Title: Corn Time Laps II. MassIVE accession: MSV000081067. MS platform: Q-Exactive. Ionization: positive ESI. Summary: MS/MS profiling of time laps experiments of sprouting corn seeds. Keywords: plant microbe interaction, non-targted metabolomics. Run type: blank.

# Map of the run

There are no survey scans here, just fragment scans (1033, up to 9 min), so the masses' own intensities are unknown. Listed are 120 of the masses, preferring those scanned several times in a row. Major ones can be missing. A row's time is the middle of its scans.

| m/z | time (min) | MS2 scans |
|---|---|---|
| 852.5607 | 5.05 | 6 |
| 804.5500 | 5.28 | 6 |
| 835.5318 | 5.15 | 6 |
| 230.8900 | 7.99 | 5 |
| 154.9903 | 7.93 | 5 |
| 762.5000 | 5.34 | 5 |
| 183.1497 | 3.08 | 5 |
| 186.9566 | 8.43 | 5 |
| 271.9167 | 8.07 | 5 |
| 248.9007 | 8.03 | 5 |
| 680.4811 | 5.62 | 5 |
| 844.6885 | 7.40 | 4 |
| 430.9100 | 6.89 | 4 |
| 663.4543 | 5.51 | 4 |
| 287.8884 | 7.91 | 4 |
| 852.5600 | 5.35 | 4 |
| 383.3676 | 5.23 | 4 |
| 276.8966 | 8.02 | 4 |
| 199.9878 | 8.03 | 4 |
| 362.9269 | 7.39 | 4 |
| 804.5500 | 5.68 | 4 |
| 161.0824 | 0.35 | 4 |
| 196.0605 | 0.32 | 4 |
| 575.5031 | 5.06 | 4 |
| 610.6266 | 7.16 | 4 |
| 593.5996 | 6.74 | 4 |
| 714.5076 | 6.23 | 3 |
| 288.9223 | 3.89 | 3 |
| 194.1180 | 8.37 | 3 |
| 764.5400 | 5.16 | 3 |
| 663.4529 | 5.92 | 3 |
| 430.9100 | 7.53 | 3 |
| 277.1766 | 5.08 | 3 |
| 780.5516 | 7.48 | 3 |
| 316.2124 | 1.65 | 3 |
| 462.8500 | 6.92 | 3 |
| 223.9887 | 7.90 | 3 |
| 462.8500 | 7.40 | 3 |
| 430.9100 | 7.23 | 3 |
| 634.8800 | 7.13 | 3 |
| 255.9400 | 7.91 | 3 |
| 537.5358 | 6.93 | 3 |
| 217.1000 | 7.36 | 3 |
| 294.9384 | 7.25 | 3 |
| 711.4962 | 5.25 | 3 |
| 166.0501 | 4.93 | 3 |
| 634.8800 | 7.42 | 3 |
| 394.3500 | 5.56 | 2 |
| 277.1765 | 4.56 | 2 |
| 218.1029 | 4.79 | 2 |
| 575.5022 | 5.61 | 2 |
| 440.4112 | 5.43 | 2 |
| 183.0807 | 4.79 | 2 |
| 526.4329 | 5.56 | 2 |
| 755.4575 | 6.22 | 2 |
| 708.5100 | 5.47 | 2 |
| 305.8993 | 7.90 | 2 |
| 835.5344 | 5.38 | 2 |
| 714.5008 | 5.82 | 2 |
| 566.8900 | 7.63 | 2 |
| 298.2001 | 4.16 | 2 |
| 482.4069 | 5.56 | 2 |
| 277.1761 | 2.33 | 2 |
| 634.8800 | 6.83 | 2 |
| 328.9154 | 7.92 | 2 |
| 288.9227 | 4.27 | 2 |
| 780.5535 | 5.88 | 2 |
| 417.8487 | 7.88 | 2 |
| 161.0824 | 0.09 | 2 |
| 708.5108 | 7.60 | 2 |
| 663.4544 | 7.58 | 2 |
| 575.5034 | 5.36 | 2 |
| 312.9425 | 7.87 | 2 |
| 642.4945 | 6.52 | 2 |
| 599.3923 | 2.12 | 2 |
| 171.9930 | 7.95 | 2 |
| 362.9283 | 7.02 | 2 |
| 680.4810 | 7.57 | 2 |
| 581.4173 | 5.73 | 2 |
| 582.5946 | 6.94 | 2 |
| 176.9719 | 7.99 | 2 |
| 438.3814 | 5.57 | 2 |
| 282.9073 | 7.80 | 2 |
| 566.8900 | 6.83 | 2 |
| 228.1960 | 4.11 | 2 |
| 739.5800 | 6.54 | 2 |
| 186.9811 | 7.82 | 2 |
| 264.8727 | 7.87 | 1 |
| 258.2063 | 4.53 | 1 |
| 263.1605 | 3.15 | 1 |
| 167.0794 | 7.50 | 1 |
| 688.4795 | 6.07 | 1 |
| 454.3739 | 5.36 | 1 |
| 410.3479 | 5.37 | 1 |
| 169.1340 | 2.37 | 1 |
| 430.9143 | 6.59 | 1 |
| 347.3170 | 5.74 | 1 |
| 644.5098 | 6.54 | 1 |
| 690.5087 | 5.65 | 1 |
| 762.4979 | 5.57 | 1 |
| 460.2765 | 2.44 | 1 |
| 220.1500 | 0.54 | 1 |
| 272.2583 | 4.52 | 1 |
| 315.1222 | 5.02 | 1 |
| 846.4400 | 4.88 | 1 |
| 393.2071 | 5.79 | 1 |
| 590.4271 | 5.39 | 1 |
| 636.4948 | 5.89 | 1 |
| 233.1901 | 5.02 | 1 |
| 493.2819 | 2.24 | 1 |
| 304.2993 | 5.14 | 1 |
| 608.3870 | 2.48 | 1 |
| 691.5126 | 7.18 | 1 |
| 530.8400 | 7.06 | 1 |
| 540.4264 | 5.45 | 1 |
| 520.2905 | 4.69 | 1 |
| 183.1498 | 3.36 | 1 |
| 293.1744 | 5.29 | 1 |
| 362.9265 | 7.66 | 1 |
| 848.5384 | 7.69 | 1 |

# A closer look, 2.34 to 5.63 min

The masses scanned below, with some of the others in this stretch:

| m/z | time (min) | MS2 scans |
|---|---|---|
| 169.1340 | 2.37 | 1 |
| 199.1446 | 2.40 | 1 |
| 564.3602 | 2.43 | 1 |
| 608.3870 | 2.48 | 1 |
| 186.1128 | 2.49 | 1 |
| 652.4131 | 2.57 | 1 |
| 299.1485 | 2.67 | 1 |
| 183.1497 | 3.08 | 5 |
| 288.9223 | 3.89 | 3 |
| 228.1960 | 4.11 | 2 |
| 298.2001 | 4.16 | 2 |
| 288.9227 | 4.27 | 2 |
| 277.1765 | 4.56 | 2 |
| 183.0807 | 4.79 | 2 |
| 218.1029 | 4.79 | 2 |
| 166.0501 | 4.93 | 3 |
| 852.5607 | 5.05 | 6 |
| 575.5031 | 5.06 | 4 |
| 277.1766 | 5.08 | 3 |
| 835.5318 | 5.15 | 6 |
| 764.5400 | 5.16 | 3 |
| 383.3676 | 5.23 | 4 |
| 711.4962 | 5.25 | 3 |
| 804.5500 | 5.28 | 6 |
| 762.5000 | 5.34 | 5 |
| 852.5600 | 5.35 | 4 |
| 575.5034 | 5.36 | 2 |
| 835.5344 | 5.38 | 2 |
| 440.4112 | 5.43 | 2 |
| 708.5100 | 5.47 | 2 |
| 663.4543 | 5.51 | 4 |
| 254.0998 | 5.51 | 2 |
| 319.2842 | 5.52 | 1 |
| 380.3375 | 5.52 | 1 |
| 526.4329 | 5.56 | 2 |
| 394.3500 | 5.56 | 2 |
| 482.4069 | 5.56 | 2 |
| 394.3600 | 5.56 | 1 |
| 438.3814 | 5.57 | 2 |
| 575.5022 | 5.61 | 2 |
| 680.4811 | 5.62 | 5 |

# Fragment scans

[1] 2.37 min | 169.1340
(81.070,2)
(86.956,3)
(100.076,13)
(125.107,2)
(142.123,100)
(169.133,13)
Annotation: Likely formula C9H16N2O ([M+H]+, ion C9H17N2O+).
Fragment ions: 100.076 C5H10NO+; 142.123 C8H16NO+; 169.133 C9H17N2O+ precursor

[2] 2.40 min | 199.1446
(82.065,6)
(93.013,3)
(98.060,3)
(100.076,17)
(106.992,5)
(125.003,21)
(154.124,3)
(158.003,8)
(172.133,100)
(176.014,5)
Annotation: Ion formula C10H19N2O2+; adduct and structure open.
Fragment ions: 82.065 C5H8N+; 100.076 C5H10NO+; 172.133 C9H18NO2+

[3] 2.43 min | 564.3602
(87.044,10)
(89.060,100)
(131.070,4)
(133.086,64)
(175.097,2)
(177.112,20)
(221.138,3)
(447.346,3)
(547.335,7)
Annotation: C24H50O13, seen as [M+NH4]+. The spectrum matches dodecaethylene glycol, C(COCCOCCOCCO)OCCOCCOCCOCCOCCOCCOCCOCCO (MSI level 2).
Fragment ions: 87.044 C4H7O2+; 89.060 C4H9O2+ from *CCOCCO; 131.070 C6H11O3+; 133.086 C6H13O3+ from *CCOCCOCCO; 175.097 C8H15O4+; 177.112 C8H17O4+ from *CCOCCOCCOCCO; 221.138 C10H21O5+ from *CCOCCOCCOCCOCCO; 547.335 C24H51O13+

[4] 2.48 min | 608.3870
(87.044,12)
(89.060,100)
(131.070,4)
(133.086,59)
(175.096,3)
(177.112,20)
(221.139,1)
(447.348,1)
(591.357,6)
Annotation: [M+NH4]+ of C26H54O14. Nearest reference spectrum HO-PEG13-OH, OCCOCCOCCOCCOCCOCCOCCOCCOCCOCCOCCOCCOCCO; the fit is partial, so an isomer is as likely.
Fragment ions: 87.044 C4H7O2+; 89.060 C4H9O2+; 133.086 C6H13O3+; 177.112 C8H17O4+; 221.139 C10H21O5+

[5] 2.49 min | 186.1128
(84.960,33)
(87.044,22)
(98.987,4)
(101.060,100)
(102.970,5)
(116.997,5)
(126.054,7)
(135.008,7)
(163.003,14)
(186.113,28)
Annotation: Ion formula C9H16NO3+; adduct and structure open.
Fragment ions: 87.044 C4H7O2+; 101.060 C5H9O2+; 126.054 C6H8NO2+; 186.113 C9H16NO3+ precursor

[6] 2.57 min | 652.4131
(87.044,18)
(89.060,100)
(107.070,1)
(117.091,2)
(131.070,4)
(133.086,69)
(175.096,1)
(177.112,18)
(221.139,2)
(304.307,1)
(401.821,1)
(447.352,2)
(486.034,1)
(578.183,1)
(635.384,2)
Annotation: Tentative: HO-PEG14-OH (C28H58O15, [M+NH4]+), OCCOCCOCCOCCOCCOCCOCCOCCOCCOCCOCCOCCOCCOCCO, or a close isomer.
Fragment ions: 87.044 C4H7O2+; 89.060 C4H9O2+; 117.091 C6H13O2+; 131.070 C6H11O3+; 133.086 C6H13O3+; 175.096 C8H15O4+; 177.112 C8H17O4+; 221.139 C10H21O5+

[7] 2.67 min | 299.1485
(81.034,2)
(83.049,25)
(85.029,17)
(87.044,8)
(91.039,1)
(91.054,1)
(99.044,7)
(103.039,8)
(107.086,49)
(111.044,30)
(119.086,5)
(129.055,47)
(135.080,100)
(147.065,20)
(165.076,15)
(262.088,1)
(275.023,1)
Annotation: Likely formula C15H22O6 ([M+H]+, ion C15H23O6+).
Structure candidates for C15H22O6 [M+H]+, most likely first: 17% Cc1ccc(C2OCC(O)C(C(O)C(O)CO)O2)cc1C; 8% Cc1ccc(C2OC(CO)C(O)C(C(O)CO)O2)cc1C; 6% Cc1ccc(C2OCC(O)C(C(O)C(O)CO)O2)c(C)c1; 69% other
Fragment ions: 83.049 C5H7O+; 85.029 C4H5O2+; 87.044 C4H7O2+; 99.044 C5H7O2+; 103.039 C4H7O3+; 107.086 C8H11+; 111.044 C6H7O2+; 119.086 C9H11+; 129.055 C6H9O3+; 135.080 C9H11O+; 147.065 C6H11O4+; 165.076 C6H13O5+

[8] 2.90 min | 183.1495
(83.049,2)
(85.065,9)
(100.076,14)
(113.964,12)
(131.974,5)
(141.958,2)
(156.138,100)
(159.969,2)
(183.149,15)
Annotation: Ion formula C10H19N2O+; adduct and structure open. May be an in-source fragment.
Fragment ions: 85.065 C5H9O+; 100.076 C5H10NO+; 156.138 C9H18NO+; 183.149 C10H19N2O+ precursor

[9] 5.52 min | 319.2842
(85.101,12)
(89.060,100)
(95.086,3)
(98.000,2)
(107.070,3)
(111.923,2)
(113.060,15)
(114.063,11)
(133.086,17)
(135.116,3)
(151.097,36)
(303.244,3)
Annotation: [M+H]+ of C18H38O4; probably Triethylene Glycol Monododecyl Ether, CCCCCCCCCCCCOCCOCCOCCO or a near isomer. Likely class: Organooxygen compounds.
Fragment ions: 85.101 C6H13+; 113.060 C6H9O2+; 151.097 C6H15O4+

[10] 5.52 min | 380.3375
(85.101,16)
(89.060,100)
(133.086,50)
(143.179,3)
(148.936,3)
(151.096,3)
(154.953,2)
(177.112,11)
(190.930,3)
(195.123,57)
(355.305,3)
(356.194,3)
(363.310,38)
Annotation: [M+NH4]+ of C20H42O5; probably 3,6,9,12-Tetraoxatetracosan-1-ol, CCCCCCCCCCCCOCCOCCOCCOCCO or a near isomer.
Fragment ions: 85.101 C6H13+; 195.123 C8H19O5+; 363.310 C20H43O5+

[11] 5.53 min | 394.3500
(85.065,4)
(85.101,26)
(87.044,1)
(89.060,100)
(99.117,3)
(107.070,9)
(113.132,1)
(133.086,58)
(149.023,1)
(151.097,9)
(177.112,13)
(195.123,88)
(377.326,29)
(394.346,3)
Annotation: Likely formula C21H44O5 ([M+NH4]+, ion C21H48NO5+). Likely class: Organooxygen compounds. A better scan would help confirm this.
Structure candidates for C21H44O5 [M+NH4]+, most likely first: 12% 2-[2-[2-(2-tridecoxyethoxy)ethoxy]ethoxy]ethanol, CCCCCCCCCCCCCOCCOCCOCCOCCO; 6% 2-[2-[2-(2-tridecan-7-yloxyethoxy)ethoxy]ethoxy]ethanol, CCCCCCC(CCCCCC)OCCOCCOCCOCCO; 4% CCCCCCCCCCCC(C)OCCOCCOCCOCCO (in silico); 78% other
Fragment ions: 85.101 C6H13+; 107.070 C4H11O3+; 151.097 C6H15O4+; 195.123 C8H19O5+; 377.326 C21H45O5+

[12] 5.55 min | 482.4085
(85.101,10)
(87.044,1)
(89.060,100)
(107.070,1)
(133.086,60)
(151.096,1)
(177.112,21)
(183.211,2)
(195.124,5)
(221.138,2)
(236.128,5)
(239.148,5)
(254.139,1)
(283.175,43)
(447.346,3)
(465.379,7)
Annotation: Likely formula C25H52O7 ([M+NH4]+, ion C25H56NO7+). Likely class: Organooxygen compounds.
Structure candidates for C25H52O7 [M+NH4]+, most likely first: 27% CCCCCCCCCCCCCOCCOCCOCCOCCOCCOCCO; 8% CCCCCCCCCCCC(C)OCCOCCOCCOCCOCCOCCO (in silico); 65% other
Fragment ions: 85.101 C6H13+; 195.124 C8H19O5+; 239.148 C10H23O6+; 283.175 C12H27O7+; 465.379 C25H53O7+

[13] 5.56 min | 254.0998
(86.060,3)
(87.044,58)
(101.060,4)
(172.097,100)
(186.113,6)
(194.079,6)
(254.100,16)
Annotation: Tentatively 2-[acetyl(2-acetyloxyethyl)amino]ethyl acetate, CC(=O)OCCN(CCOC(C)=O)C(C)=O (C10H17NO5, [M+Na]+).
Structure candidates for C10H17NO5 [M+Na]+, most likely first: 65% 2-[acetyl(2-acetyloxyethyl)amino]ethyl acetate, CC(=O)OCCN(CCOC(C)=O)C(C)=O; 35% other
Fragment ions: 87.044 C4H7O2+; 172.097 C8H14NO3+; 186.113 C9H16NO3+; 194.079 C8H13NNaO3+; 254.100 C10H17NNaO5+ precursor

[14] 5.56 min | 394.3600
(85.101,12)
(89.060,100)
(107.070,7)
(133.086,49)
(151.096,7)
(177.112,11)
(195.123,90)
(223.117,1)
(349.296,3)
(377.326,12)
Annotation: Low-mass fragments fit 107.070 C4H11O3+, 89.060 C4H9O2+, 85.101 C6H13+. Often a marker: 89.060 (polyethylene glycol unit); isomers are possible.

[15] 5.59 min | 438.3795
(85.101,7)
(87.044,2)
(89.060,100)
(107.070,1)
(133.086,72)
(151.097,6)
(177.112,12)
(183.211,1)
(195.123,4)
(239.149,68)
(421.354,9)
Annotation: Likely formula C23H48O6 ([M+NH4]+, ion C23H52NO6+). Likely class: Organooxygen compounds.
Structure candidates for C23H48O6 [M+NH4]+, most likely first: 20% 2-[2-[2-[2-(2-tridecoxyethoxy)ethoxy]ethoxy]ethoxy]ethanol, CCCCCCCCCCCCCOCCOCCOCCOCCOCCO; 11% CCCCCCCCCCCC(C)OCCOCCOCCOCCOCCO (in silico); 69% other
Fragment ions: 85.101 C6H13+; 151.097 C6H15O4+; 195.123 C8H19O5+; 239.149 C10H23O6+; 421.354 C23H49O6+

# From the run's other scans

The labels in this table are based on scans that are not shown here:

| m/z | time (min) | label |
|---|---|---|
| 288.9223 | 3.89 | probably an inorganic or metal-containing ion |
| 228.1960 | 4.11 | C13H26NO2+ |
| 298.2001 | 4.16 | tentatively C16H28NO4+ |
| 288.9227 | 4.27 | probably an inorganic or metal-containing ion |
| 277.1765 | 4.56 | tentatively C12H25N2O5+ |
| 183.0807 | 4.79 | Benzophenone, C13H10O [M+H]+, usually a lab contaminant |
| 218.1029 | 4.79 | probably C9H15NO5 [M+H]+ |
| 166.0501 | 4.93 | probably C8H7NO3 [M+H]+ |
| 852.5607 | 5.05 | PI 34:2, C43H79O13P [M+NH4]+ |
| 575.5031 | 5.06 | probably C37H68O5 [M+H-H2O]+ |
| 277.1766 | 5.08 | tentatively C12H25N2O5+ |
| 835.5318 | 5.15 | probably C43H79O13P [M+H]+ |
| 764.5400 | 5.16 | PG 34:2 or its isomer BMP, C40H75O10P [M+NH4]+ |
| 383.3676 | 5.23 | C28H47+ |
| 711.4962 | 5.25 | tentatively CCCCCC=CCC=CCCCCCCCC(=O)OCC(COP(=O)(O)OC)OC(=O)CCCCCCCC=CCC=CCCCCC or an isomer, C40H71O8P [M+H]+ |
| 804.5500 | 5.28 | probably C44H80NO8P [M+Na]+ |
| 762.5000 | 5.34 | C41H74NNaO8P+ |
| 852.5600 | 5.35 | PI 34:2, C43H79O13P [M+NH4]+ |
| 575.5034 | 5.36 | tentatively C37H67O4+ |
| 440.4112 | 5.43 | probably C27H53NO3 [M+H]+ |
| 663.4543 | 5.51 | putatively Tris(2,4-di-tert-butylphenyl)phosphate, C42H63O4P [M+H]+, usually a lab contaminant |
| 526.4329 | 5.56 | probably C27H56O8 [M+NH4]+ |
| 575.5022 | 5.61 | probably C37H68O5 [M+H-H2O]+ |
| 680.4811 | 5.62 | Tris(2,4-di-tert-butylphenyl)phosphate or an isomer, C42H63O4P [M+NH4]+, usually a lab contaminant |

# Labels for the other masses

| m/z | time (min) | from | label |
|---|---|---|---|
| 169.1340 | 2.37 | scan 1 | probably C9H16N2O [M+H]+ |
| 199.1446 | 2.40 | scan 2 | C10H19N2O2+ |
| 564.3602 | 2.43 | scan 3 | putatively dodecaethylene glycol, C24H50O13 [M+NH4]+, usually a lab contaminant |
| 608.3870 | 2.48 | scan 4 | tentatively HO-PEG13-OH or an isomer, C26H54O14 [M+NH4]+, usually a lab contaminant |
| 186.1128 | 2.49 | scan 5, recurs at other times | C9H16NO3+ (perhaps background, or a peak's tail) |
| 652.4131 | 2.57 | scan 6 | tentatively HO-PEG14-OH or an isomer, C28H58O15 [M+NH4]+, usually a lab contaminant |
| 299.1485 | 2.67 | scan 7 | probably C15H22O6 [M+H]+ |
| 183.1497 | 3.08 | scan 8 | C10H19N2O+ |
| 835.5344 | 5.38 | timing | probably [M+H]+ of the molecule that gives 852.5600 (PI 34:2) |
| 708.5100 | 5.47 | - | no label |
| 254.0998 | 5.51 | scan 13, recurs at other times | tentatively 2-[acetyl(2-acetyloxyethyl)amino]ethyl acetate, C10H17NO5 [M+Na]+, usually a lab contaminant (perhaps background, or a peak's tail) |
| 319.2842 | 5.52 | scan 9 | likely Triethylene Glycol Monododecyl Ether or an isomer, C18H38O4 [M+H]+, usually a lab contaminant |
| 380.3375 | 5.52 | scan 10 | likely 3,6,9,12-Tetraoxatetracosan-1-ol or an isomer, C20H42O5 [M+NH4]+, usually a lab contaminant |
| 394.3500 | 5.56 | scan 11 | probably C21H44O5 [M+NH4]+ |
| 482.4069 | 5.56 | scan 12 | probably C25H52O7 [M+NH4]+ |
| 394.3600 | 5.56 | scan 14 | no label |
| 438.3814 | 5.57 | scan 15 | probably C23H48O6 [M+NH4]+ |

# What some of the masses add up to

- At 5.35 min, 2 masses probably come from one molecule, PI 34:2 (C43H79O13P): 852.5600 [M+NH4]+ and 835.5344 [M+H]+.